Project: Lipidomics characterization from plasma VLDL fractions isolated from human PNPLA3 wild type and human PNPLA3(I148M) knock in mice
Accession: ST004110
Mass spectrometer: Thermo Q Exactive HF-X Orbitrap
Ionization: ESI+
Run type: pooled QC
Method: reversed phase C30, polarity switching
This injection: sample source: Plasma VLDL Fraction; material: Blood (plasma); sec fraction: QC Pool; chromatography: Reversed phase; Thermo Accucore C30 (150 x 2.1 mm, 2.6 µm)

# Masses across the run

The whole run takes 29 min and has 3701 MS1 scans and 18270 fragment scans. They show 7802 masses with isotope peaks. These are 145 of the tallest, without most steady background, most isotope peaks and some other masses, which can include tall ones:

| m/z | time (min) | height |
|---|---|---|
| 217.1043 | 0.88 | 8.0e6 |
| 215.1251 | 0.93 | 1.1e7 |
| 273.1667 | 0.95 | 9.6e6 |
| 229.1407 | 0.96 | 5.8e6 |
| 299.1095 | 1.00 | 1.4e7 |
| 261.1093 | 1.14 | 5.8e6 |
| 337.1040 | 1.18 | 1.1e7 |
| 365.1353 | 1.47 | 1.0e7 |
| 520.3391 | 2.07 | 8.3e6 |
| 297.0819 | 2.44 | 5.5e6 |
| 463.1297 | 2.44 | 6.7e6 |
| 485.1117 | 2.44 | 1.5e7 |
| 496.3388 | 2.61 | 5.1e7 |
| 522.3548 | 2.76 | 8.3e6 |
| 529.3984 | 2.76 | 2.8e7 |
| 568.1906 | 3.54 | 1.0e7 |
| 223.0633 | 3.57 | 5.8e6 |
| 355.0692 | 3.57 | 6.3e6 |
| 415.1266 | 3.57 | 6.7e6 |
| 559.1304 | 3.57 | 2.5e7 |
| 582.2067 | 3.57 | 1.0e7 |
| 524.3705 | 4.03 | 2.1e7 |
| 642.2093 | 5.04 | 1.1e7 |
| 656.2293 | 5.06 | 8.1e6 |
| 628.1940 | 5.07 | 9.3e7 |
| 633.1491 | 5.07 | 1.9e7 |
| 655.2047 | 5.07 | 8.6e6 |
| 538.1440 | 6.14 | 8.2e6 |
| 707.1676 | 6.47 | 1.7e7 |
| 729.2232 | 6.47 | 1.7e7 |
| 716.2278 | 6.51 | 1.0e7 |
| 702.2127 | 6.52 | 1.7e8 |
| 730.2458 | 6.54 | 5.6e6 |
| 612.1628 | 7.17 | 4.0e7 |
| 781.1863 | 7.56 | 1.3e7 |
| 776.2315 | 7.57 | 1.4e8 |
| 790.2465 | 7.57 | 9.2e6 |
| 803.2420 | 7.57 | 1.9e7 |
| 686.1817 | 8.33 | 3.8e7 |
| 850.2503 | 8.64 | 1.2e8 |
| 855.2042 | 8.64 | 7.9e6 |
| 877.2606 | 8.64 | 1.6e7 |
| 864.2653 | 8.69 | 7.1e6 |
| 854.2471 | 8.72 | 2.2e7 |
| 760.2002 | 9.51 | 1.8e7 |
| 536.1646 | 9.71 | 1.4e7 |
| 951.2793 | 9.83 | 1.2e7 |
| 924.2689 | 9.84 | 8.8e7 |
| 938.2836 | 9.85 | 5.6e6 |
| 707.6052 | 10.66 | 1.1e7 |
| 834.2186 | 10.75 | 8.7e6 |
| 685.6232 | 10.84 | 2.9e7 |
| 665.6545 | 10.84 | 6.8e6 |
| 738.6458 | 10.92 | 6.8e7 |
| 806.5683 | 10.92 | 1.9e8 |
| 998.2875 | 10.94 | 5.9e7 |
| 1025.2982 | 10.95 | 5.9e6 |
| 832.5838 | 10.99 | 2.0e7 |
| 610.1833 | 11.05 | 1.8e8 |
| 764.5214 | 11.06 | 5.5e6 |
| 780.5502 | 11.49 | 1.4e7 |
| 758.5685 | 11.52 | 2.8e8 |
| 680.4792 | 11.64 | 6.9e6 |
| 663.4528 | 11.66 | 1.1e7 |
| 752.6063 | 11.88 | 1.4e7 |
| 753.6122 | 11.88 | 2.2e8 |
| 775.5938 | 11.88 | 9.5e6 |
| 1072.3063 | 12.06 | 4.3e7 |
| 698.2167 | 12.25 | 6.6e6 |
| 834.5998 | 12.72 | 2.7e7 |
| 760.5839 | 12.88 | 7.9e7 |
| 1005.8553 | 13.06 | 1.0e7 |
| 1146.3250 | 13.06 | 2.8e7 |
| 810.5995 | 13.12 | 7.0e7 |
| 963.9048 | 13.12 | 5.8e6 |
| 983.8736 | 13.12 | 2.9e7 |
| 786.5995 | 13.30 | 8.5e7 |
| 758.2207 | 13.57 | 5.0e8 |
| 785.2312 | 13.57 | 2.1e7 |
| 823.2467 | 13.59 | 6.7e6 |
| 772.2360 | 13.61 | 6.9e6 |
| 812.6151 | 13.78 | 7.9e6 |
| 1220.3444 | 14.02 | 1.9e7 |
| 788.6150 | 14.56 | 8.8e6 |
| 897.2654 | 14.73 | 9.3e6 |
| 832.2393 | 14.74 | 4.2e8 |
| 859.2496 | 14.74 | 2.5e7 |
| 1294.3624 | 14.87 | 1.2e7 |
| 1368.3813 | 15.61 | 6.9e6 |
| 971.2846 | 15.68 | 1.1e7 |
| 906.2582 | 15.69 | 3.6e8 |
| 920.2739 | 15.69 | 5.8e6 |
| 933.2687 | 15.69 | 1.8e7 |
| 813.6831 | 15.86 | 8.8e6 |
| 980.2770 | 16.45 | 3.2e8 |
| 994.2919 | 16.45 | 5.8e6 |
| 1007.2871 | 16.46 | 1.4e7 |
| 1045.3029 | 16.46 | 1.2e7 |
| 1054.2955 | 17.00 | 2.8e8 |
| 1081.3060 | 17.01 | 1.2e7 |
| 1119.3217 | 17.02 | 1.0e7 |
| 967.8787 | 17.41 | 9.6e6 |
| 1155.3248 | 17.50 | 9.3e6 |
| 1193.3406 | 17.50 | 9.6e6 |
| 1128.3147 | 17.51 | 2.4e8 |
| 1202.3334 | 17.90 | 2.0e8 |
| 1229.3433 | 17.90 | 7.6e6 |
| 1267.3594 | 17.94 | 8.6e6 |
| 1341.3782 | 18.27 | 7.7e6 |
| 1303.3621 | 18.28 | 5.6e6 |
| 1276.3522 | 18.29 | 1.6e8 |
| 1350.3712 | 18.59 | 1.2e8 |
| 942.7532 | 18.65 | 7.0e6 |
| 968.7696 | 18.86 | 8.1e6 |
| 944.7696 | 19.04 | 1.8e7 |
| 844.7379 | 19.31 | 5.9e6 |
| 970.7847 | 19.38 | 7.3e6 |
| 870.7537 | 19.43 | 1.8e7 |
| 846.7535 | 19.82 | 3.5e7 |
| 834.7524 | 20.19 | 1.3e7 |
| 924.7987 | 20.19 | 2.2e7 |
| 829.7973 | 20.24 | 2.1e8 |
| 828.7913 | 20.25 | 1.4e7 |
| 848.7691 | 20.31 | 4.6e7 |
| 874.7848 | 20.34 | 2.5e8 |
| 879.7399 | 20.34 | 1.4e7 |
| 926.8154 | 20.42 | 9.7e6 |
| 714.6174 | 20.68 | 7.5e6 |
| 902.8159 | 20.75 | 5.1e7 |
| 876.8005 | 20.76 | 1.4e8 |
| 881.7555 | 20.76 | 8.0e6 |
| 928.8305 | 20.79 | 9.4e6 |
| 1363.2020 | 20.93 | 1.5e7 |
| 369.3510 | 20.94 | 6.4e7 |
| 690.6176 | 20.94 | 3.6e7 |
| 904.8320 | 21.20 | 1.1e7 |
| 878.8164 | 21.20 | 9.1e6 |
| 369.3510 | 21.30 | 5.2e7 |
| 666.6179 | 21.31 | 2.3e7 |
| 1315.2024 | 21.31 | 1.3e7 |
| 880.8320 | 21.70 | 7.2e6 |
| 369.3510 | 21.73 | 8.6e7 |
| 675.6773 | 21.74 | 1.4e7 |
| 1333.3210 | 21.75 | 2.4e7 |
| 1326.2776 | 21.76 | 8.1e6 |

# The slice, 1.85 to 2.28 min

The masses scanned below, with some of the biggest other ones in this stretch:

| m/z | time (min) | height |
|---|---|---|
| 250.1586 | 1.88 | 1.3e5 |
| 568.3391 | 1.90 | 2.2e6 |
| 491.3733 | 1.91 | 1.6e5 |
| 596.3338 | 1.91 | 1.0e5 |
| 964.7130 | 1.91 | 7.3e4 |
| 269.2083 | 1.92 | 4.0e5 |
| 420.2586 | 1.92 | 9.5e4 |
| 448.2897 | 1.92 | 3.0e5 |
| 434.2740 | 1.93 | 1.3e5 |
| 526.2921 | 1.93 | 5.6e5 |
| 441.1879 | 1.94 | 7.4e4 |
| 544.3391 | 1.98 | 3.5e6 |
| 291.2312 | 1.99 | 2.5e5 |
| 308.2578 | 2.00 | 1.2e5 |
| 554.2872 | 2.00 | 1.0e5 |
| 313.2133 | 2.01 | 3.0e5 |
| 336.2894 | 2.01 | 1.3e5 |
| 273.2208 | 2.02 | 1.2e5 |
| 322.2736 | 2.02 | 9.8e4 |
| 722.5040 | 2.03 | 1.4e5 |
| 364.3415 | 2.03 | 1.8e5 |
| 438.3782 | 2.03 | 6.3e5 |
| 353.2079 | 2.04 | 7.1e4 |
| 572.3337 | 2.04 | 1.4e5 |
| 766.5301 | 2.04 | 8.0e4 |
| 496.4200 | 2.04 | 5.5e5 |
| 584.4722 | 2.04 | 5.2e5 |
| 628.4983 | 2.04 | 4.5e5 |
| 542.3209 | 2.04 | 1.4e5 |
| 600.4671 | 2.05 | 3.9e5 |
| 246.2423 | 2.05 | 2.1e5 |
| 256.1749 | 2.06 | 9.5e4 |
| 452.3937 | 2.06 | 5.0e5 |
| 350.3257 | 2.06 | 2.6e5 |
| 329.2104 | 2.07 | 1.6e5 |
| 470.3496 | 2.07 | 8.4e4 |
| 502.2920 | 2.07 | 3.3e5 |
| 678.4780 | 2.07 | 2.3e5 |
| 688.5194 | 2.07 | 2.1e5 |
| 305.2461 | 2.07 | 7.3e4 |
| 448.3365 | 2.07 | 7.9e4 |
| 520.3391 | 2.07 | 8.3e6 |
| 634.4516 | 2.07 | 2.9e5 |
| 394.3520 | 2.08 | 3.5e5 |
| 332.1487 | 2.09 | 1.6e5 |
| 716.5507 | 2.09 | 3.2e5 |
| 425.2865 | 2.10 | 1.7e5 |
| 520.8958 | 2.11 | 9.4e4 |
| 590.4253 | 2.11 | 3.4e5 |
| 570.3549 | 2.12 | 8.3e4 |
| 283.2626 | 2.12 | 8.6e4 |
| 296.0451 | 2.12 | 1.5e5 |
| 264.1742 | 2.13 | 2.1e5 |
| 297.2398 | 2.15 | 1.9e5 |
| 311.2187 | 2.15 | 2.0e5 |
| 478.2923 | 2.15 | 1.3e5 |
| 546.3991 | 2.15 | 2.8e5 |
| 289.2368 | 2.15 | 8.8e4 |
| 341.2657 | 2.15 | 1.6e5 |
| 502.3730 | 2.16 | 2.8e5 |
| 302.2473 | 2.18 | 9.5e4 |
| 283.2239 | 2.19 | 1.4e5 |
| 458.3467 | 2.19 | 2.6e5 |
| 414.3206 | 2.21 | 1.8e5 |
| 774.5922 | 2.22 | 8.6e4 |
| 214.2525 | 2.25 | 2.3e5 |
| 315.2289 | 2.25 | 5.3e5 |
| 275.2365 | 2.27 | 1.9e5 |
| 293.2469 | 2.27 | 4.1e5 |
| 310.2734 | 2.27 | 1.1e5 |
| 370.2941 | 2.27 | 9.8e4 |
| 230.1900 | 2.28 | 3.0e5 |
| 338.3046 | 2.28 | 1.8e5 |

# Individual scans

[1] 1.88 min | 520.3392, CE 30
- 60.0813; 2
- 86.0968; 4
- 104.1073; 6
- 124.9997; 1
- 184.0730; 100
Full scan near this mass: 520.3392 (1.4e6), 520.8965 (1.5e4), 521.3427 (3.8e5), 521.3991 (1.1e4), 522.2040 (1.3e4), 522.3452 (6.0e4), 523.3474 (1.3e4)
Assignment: Fragments are those of a lysophosphatidylcholine. Mass fits LPC 18:2, C26H50NO7P, as [M+H]+. Double-bond position and branching are not determined.
Annotated peaks: m/z 184.0730 C5H15NO4P+; m/z 104.1073 C5H14NO+; m/z 86.0968 C5H12N+

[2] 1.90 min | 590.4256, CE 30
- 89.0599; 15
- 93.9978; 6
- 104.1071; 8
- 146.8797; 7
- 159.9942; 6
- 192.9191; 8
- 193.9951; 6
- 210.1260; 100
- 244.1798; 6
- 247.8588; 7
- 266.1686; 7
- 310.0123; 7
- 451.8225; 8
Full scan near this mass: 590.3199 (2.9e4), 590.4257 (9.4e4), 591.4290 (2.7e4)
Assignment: Tentatively CCCCCCCCCc1ccc(OCCOCCOCCOCCOCCOCCOCCOCCO)cc1 (C31H56O9, [M+NH4]+). This scan alone may not settle the call.
Annotated peaks: m/z 210.1260 C12H18O3+•
Candidates for C31H56O9 [M+NH4]+, with the chance of each: CCCCCCCCCc1ccc(OCCOCCOCCOCCOCCOCCOCCOCCO)cc1, p=0.56; none of these, p=0.44

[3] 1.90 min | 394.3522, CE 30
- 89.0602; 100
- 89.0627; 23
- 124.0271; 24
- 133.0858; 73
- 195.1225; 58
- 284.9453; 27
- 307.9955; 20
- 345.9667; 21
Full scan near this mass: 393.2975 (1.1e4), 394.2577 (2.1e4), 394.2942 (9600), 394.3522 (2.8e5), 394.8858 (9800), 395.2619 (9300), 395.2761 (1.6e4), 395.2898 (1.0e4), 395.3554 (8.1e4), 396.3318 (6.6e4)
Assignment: C21H48NO5+; most likely C21H44O5 as [M+NH4]+. No structure assigned. Class: Organooxygen compounds.
Annotated peaks: m/z 195.1225 C8H19O5+
Candidates for C21H44O5 [M+NH4]+, with the chance of each: 2-[2-[2-(2-tridecoxyethoxy)ethoxy]ethoxy]ethanol, CCCCCCCCCCCCCOCCOCCOCCOCCO, p=0.46; none of these, p=0.54

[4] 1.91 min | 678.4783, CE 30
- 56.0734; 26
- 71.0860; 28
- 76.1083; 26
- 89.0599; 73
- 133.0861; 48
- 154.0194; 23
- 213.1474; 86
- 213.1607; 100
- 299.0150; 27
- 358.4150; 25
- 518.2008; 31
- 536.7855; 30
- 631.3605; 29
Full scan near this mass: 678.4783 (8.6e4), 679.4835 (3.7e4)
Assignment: C35H68NO11+; most likely C35H64O11 as [M+NH4]+. No structure assigned. Much of the strong signal is not assigned to this ion.

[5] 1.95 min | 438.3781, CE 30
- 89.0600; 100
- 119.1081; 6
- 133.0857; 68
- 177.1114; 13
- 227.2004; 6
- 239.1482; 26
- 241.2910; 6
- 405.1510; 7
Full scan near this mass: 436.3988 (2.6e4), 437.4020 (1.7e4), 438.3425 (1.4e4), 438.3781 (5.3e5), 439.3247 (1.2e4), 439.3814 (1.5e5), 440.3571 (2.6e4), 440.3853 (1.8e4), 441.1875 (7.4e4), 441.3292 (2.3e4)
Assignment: C23H52NO6+; most likely C23H48O6 as [M+NH4]+. No structure assigned. Class: Organooxygen compounds.
Annotated peaks: m/z 239.1482 C10H23O6+; m/z 227.2004 C14H27O2+
Candidates for C23H48O6 [M+NH4]+, with the chance of each: 2-[2-[2-[2-(2-tridecoxyethoxy)ethoxy]ethoxy]ethoxy]ethanol, CCCCCCCCCCCCCOCCOCCOCCOCCOCCO, p=0.13; CCCCCCCCCCCC(C)OCCOCCOCCOCCOCCO (in silico), p=0.08; CCCCCCCC(CCCCC)OCCOCCOCCOCCOCCO, p=0.03; none of these, p=0.76

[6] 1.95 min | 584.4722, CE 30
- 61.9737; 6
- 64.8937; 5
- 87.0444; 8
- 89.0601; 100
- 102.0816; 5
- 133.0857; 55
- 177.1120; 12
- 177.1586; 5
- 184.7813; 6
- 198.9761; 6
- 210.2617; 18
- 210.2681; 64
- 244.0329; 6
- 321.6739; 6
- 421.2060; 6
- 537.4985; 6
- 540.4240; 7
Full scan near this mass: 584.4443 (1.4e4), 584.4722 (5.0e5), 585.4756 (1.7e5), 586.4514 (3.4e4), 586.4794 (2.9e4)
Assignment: C30H66NO9+; most likely C30H62O9 as [M+NH4]+. No structure assigned.
Annotated peaks: m/z 177.1120 C8H17O4+; m/z 133.0857 C6H13O3+; m/z 89.0601 C4H9O2+; m/z 87.0444 C4H7O2+
Candidates for C30H62O9 [M+NH4]+, with the chance of each: CCCCCCCCCCCCCCOCCOCCOCCOCCOCCOCCOCCOCCO, p=0.45; none of these, p=0.55

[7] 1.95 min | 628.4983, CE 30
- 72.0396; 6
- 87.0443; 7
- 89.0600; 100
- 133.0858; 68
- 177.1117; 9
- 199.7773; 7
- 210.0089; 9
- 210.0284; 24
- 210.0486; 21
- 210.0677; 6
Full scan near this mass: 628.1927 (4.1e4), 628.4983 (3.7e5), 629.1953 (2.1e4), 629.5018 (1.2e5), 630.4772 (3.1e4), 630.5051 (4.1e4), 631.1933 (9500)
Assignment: [M+NH4]+ of C32H66O10; a weak lead is CCCCCCCCCCCCCCOCCOCCOCCOCCOCCOCCOCCOCCOCCO or something close to it. Class: Organooxygen compounds.
Annotated peaks: m/z 177.1117 C8H17O4+; m/z 133.0858 C6H13O3+; m/z 89.0600 C4H9O2+; m/z 87.0443 C4H7O2+
Candidates for C32H66O10 [M+NH4]+, with the chance of each: CCCCCCCCCCCCCCOCCOCCOCCOCCOCCOCCOCCOCCOCCO, p=0.37; none of these, p=0.63

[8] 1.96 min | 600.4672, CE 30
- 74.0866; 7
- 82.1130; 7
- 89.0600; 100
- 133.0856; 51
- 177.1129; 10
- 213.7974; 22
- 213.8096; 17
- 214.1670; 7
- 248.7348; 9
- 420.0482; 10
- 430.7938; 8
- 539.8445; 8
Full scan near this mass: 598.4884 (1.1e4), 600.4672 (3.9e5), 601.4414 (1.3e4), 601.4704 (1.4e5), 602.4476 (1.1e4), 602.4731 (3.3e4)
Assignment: Likely Polidocanol, CCCCCCCCCCCCOCCOCCOCCOCCOCCOCCOCCOCCOCCO or a close isomer (C30H62O10, [M+NH4]+). This scan alone may not settle the call.
Annotated peaks: m/z 177.1129 C8H17O4+; m/z 133.0856 C6H13O3+; m/z 89.0600 C4H9O2+

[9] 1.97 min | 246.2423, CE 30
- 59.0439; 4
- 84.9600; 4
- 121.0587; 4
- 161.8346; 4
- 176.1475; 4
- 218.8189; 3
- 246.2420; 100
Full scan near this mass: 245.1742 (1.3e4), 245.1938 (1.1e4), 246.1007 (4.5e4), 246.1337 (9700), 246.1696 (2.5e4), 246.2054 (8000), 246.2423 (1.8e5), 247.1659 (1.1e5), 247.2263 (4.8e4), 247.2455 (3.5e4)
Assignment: Tentative composition C14H32NO2+. This scan alone may not settle the call.

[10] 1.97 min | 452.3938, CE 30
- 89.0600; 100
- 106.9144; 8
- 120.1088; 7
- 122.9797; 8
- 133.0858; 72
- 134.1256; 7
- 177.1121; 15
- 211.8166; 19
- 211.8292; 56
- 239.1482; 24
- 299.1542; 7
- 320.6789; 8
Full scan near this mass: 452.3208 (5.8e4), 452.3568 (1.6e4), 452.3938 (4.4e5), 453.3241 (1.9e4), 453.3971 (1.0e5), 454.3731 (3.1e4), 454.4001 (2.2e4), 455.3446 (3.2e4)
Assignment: C24H54NO6+; most likely C24H50O6 as [M+NH4]+. No structure assigned. Class: Organooxygen compounds.

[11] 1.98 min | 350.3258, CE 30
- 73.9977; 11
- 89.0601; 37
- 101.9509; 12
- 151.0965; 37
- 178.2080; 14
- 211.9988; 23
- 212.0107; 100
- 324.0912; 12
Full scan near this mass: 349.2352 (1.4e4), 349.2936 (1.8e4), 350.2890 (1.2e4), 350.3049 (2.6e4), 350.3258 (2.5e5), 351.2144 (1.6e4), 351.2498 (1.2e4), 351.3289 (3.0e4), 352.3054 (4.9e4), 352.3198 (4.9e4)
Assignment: Tentative composition C19H44NO4+. Much of the strong signal is not assigned to this ion.

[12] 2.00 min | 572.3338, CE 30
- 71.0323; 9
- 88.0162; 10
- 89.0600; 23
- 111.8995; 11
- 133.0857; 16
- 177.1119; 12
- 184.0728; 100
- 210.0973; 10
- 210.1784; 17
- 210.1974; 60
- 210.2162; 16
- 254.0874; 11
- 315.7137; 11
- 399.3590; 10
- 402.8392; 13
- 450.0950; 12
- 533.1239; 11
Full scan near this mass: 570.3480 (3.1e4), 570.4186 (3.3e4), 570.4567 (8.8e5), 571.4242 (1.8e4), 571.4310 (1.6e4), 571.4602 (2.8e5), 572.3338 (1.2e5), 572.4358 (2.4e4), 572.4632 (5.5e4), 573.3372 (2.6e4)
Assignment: Low-mass fragments fit 133.0857 C6H13O3+, 89.0600 C4H9O2+. Commonly read as 133.0857 (polyethylene glycol unit), 89.0600 (polyethylene glycol unit), though other structures fit. No formula scored well. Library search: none.

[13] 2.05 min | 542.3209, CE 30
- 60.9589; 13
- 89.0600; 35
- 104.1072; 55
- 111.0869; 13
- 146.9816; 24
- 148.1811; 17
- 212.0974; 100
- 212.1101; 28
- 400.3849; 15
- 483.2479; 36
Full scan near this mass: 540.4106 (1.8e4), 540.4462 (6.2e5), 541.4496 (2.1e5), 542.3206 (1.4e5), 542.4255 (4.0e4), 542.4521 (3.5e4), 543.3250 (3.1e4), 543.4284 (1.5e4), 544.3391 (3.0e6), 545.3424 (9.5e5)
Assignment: Elutes with scan 1, and together they fit one molecule, C26H50NO7P, as [M+H]+ there and [M+Na]+ here. The ion is then C26H50NNaO7P+.

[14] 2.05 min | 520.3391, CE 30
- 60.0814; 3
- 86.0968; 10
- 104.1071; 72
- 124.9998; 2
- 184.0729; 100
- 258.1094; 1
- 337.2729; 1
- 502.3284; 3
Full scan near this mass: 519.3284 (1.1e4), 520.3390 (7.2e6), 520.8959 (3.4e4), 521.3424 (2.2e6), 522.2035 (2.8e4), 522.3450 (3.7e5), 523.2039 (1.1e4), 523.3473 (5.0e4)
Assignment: LPC 18:2, C26H50NO7P, [M+H]+; lysophosphatidylcholine by its class-specific fragments.
Annotated peaks: m/z 184.0729 C5H15NO4P+; m/z 104.1071 C5H14NO+; m/z 86.0968 C5H12N+

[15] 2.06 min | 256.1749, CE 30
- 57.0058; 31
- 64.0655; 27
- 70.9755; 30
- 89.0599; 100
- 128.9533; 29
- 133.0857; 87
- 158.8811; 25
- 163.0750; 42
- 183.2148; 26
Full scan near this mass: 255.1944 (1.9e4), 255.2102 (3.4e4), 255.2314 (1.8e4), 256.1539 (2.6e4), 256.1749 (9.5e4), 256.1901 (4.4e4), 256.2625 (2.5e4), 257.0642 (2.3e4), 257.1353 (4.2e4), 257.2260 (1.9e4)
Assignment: Tentatively pentaethylene glycol, OCCOCCOCCOCCOCCO (C10H22O6, [M+NH4]+).

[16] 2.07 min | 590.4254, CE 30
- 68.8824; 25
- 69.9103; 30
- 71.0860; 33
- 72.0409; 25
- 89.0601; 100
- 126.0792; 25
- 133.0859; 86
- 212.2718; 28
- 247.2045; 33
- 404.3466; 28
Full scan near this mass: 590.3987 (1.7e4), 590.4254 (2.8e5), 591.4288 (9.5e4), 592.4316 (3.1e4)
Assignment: Tentatively CCCCCCCCCc1ccc(OCCOCCOCCOCCOCCOCCOCCOCCO)cc1 (C31H56O9, [M+NH4]+).
Annotated peaks: m/z 71.0860 C5H11+
Candidates for C31H56O9 [M+NH4]+, with the chance of each: CCCCCCCCCc1ccc(OCCOCCOCCOCCOCCOCCOCCOCCO)cc1, p=0.61; none of these, p=0.39

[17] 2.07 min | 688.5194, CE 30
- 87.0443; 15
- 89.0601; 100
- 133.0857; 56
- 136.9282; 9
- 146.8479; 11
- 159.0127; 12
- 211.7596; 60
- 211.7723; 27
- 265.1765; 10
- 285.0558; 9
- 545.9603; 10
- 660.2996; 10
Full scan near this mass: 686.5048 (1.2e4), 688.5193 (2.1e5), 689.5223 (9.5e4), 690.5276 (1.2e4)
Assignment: C34H74NO12+; most likely C34H70O12 as [M+NH4]+. No structure assigned.
Annotated peaks: m/z 133.0857 C6H13O3+; m/z 89.0601 C4H9O2+; m/z 87.0443 C4H7O2+
Candidates for C34H70O12 [M+NH4]+, with the chance of each: CCCCCCCCCCCCOCCOCCOCCOCCOCCOCCOCCOCCOCCOCCOCCO, p=0.30; none of these, p=0.70

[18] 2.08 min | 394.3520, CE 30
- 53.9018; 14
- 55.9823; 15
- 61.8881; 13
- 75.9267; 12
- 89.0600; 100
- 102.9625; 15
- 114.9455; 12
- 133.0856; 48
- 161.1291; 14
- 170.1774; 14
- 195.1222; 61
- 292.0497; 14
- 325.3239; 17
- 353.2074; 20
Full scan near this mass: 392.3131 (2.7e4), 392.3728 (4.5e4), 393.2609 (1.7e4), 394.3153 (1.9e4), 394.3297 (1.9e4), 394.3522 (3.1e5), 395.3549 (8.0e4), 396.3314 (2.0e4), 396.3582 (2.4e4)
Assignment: C21H48NO5+; most likely C21H44O5 as [M+NH4]+. No structure assigned. Class: Organooxygen compounds. This scan alone may not settle the call.
Annotated peaks: m/z 195.1222 C8H19O5+
Candidates for C21H44O5 [M+NH4]+, with the chance of each: 2-[2-[2-(2-tridecoxyethoxy)ethoxy]ethoxy]ethanol, CCCCCCCCCCCCCOCCOCCOCCOCCO, p=0.14; CCCCCCCCCCCC(C)OCCOCCOCCOCCO (in silico), p=0.03; none of these, p=0.83

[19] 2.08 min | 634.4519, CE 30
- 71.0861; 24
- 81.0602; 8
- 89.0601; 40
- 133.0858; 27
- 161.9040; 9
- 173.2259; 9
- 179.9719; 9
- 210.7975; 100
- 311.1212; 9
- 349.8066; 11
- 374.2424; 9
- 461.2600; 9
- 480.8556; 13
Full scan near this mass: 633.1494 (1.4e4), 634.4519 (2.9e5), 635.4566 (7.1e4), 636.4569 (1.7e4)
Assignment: Ion formula C33H64NO10+; adduct and structure open. Much of the strong signal is not assigned to this ion.

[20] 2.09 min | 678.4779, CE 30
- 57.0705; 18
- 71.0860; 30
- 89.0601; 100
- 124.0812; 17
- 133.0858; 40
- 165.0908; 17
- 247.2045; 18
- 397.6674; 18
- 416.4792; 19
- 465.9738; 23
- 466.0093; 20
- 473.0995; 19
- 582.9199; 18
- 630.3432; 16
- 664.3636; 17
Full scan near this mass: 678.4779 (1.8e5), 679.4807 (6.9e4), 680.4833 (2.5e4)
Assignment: C35H68NO11+; most likely C35H64O11 as [M+NH4]+. No structure assigned.
Annotated peaks: m/z 165.0908 C10H13O2+; m/z 133.0858 C6H13O3+; m/z 89.0601 C4H9O2+; m/z 71.0860 C5H11+; m/z 57.0705 C4H9+
Candidates for C35H64O11 [M+NH4]+, with the chance of each: CCCCCCCCCc1ccc(OCCOCCOCCOCCOCCOCCOCCOCCOCCOCCO)cc1, p=0.38; none of these, p=0.62

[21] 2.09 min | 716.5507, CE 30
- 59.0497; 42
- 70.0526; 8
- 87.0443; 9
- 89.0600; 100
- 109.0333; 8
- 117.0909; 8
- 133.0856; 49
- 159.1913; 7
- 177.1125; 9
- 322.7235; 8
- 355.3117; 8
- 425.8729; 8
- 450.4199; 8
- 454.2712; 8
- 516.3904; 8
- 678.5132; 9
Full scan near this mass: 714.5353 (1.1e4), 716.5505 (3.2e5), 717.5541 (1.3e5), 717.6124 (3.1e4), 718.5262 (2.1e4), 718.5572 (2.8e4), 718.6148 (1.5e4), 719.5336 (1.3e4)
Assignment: C36H78NO12+; most likely C36H74O12 as [M+NH4]+. No structure assigned. Class: Organooxygen compounds.
Annotated peaks: m/z 177.1125 C8H17O4+; m/z 133.0856 C6H13O3+; m/z 117.0909 C6H13O2+; m/z 89.0600 C4H9O2+; m/z 87.0443 C4H7O2+; m/z 59.0497 C3H7O+

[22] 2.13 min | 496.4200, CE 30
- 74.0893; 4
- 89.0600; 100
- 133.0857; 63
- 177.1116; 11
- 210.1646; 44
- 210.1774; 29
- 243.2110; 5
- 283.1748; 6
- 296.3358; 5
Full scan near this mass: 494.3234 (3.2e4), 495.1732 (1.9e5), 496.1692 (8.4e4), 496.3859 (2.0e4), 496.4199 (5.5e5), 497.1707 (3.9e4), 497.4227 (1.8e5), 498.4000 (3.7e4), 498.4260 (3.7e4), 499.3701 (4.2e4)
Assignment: [M+NH4]+ of C26H54O7; a weak lead is 3,6,9,12,15,18-Hexaoxadotriacontan-1-ol, CCCCCCCCCCCCCCOCCOCCOCCOCCOCCOCCO or something close to it. Class: Organooxygen compounds.
Annotated peaks: m/z 283.1748 C12H27O7+; m/z 243.2110 C18H27+
Candidates for C26H54O7 [M+NH4]+, with the chance of each: 3,6,9,12,15,18-Hexaoxadotriacontan-1-ol, CCCCCCCCCCCCCCOCCOCCOCCOCCOCCOCCO, p=0.27; none of these, p=0.73

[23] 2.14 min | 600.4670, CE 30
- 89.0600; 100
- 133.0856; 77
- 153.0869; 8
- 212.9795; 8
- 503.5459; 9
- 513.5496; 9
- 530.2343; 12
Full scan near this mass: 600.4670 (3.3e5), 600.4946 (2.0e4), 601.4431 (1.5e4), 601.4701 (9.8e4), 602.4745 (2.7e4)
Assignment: [M+NH4]+ of C30H62O10; a weak lead is Polidocanol, CCCCCCCCCCCCOCCOCCOCCOCCOCCOCCOCCOCCOCCO or something close to it. Class: Organooxygen compounds.
Annotated peaks: m/z 133.0856 C6H13O3+; m/z 89.0600 C4H9O2+

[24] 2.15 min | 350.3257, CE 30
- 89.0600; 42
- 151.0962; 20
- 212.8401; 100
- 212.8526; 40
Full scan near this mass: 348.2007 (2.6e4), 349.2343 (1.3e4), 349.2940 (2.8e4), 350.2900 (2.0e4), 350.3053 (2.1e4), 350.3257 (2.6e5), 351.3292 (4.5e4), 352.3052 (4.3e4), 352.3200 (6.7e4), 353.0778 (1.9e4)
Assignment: Tentative composition C19H44NO4+. Much of the strong signal is not assigned to this ion.

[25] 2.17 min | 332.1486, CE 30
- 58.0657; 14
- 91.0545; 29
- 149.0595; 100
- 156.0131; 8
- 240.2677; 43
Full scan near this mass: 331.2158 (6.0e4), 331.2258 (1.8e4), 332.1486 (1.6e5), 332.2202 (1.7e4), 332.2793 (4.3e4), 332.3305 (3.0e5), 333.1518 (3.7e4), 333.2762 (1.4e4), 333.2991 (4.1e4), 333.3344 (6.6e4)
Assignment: Tentative composition C18H22NO5+. The spectrum may be mixed.
Annotated peaks: m/z 149.0595 C9H9O2+; m/z 91.0545 C7H7+; m/z 58.0657 C3H8N+

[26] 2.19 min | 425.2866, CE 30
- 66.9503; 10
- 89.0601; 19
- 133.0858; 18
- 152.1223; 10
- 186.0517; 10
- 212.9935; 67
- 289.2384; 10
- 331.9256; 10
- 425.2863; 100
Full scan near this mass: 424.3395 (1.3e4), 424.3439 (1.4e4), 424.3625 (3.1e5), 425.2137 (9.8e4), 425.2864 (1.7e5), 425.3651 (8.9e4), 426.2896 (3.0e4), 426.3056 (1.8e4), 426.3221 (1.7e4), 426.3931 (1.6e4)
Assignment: Tentative composition C22H42NaO6+. The spectrum may be mixed.

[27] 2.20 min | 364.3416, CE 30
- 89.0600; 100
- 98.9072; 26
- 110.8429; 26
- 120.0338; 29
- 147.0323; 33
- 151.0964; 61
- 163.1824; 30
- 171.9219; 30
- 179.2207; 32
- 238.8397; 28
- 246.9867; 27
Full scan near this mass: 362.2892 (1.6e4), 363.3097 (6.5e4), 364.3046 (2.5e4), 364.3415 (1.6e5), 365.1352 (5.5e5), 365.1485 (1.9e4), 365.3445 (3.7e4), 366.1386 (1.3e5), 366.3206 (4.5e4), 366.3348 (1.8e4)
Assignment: Tentative composition C20H46NO4+. Much of the strong signal is not assigned to this ion.

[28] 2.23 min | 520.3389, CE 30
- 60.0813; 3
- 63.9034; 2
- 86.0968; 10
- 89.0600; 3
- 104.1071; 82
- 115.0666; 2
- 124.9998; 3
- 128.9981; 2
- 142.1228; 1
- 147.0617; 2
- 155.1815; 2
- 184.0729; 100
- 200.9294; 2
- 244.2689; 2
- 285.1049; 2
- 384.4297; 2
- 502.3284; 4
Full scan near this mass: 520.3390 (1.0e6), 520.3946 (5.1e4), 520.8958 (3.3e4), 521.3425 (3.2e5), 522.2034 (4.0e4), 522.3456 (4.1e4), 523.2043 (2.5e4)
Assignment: lysophosphatidylcholine; LPC 18:2; C26H50NO7P; [M+H]+.
Annotated peaks: m/z 184.0729 C5H15NO4P+; m/z 104.1071 C5H14NO+; m/z 86.0968 C5H12N+

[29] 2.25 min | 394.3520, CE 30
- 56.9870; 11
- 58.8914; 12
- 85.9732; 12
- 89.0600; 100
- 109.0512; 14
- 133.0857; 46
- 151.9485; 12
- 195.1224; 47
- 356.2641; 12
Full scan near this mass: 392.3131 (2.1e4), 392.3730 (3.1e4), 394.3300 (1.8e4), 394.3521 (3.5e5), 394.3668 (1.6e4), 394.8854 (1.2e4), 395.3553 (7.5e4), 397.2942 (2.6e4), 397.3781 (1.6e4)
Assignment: C21H48NO5+; most likely C21H44O5 as [M+NH4]+. No structure assigned. Class: Organooxygen compounds.
Annotated peaks: m/z 195.1224 C8H19O5+
Candidates for C21H44O5 [M+NH4]+, with the chance of each: 2-[2-[2-(2-tridecoxyethoxy)ethoxy]ethoxy]ethanol, CCCCCCCCCCCCCOCCOCCOCCOCCO, p=0.16; CCCCCCCCCCCC(C)OCCOCCOCCOCCO (in silico), p=0.03; none of these, p=0.81

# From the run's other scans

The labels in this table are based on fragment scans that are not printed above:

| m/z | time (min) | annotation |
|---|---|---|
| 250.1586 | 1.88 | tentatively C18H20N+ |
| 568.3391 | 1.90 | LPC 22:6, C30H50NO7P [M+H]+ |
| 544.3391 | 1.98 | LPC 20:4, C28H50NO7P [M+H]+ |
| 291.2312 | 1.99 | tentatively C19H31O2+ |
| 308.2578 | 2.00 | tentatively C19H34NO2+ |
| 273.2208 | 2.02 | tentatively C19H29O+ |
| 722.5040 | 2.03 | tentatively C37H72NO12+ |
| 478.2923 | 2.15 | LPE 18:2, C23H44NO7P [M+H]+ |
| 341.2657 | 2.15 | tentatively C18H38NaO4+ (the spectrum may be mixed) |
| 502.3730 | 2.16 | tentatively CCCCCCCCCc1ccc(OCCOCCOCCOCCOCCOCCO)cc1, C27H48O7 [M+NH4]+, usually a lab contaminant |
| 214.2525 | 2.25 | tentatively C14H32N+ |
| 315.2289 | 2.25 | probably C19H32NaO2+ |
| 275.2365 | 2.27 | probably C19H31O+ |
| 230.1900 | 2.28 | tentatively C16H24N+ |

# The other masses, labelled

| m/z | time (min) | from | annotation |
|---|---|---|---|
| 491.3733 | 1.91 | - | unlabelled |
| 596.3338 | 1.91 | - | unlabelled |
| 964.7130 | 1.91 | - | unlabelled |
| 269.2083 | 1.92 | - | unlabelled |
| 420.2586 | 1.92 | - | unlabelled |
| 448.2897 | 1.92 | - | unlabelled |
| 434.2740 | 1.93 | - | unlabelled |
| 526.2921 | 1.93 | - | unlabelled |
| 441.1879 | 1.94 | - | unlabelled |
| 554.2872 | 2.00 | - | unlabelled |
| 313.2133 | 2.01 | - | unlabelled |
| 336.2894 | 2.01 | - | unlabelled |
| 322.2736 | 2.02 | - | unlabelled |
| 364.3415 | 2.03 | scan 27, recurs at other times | tentatively C20H46NO4+ (the spectrum may be mixed) (perhaps background, or a peak's tail) |
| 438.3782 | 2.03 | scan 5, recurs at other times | probably C23H48O6 [M+NH4]+ (perhaps background, or a peak's tail) |
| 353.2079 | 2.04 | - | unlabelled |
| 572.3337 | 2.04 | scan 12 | unlabelled |
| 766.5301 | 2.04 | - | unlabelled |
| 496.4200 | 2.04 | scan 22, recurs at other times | tentatively 3,6,9,12,15,18-Hexaoxadotriacontan-1-ol or an isomer, C26H54O7 [M+NH4]+, usually a lab contaminant (perhaps background, or a peak's tail) |
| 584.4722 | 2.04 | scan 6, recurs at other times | probably C30H62O9 [M+NH4]+ (perhaps background, or a peak's tail) |
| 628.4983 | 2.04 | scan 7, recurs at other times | tentatively CCCCCCCCCCCCCCOCCOCCOCCOCCOCCOCCOCCOCCOCCO or an isomer, C32H66O10 [M+NH4]+, usually a lab contaminant (perhaps background, or a peak's tail) |
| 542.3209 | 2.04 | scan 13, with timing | probably [M+Na]+ of the molecule that gives 520.3391 (LPC 18:2) |
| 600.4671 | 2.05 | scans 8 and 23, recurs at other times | likely Polidocanol or an isomer, C30H62O10 [M+NH4]+, usually a lab contaminant (perhaps background, or a peak's tail) |
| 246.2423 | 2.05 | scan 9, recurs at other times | tentatively C14H32NO2+ (perhaps background, or a peak's tail) |
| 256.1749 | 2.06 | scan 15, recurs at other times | tentatively pentaethylene glycol, C10H22O6 [M+NH4]+, usually a lab contaminant (perhaps background, or a peak's tail) |
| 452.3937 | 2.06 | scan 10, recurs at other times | probably C24H50O6 [M+NH4]+ (perhaps background, or a peak's tail) |
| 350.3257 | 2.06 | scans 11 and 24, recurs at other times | tentatively C19H44NO4+ (the spectrum may be mixed) (perhaps background, or a peak's tail) |
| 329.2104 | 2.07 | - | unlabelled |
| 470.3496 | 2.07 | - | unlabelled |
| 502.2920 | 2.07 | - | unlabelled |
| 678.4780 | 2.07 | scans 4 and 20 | probably C35H64O11 [M+NH4]+ (the spectrum may be mixed) |
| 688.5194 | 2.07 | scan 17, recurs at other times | probably C34H70O12 [M+NH4]+ (perhaps background, or a peak's tail) |
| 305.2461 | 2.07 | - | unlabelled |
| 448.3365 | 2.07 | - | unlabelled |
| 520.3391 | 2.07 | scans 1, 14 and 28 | LPC 18:2, C26H50NO7P [M+H]+ |
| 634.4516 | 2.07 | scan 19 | probably C33H64NO10+ (the spectrum may be mixed) |
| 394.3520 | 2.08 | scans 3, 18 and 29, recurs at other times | probably C21H44O5 [M+NH4]+ (perhaps background, or a peak's tail) |
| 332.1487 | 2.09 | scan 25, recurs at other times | tentatively C18H22NO5+ (the spectrum may be mixed) (perhaps background, or a peak's tail) |
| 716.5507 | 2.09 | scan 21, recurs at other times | probably C36H74O12 [M+NH4]+ (perhaps background, or a peak's tail) |
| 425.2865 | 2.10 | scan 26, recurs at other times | tentatively C22H42NaO6+ (the spectrum may be mixed) (perhaps background, or a peak's tail) |
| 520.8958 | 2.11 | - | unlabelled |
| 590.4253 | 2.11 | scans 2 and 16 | tentatively CCCCCCCCCc1ccc(OCCOCCOCCOCCOCCOCCOCCOCCO)cc1, C31H56O9 [M+NH4]+, usually a lab contaminant |
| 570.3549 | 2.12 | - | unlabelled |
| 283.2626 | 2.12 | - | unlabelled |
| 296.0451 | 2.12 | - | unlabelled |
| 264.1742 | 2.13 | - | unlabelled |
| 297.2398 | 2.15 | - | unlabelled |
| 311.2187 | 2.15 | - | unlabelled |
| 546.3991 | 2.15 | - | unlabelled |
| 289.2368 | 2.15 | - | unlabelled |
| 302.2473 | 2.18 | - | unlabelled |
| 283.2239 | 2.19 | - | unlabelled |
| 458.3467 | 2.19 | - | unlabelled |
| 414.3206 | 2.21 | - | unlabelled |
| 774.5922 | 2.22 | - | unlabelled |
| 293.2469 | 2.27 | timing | probably [M+H]+ of the molecule that gives 315.2289 (C19H32O2) |
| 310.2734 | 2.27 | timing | probably [M+NH4]+ of the molecule that gives 315.2289 (C19H32O2) |
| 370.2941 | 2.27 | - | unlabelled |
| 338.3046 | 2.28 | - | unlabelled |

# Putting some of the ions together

- At 2.07 min, 2 masses probably come from one molecule, LPC 18:2 (C26H50NO7P): 520.3391 [M+H]+ and 542.3209 [M+Na]+.
- At 2.25 min, 3 masses probably come from one molecule, C19H32O2: 315.2289 [M+Na]+, 293.2469 [M+H]+ and 310.2734 [M+NH4]+.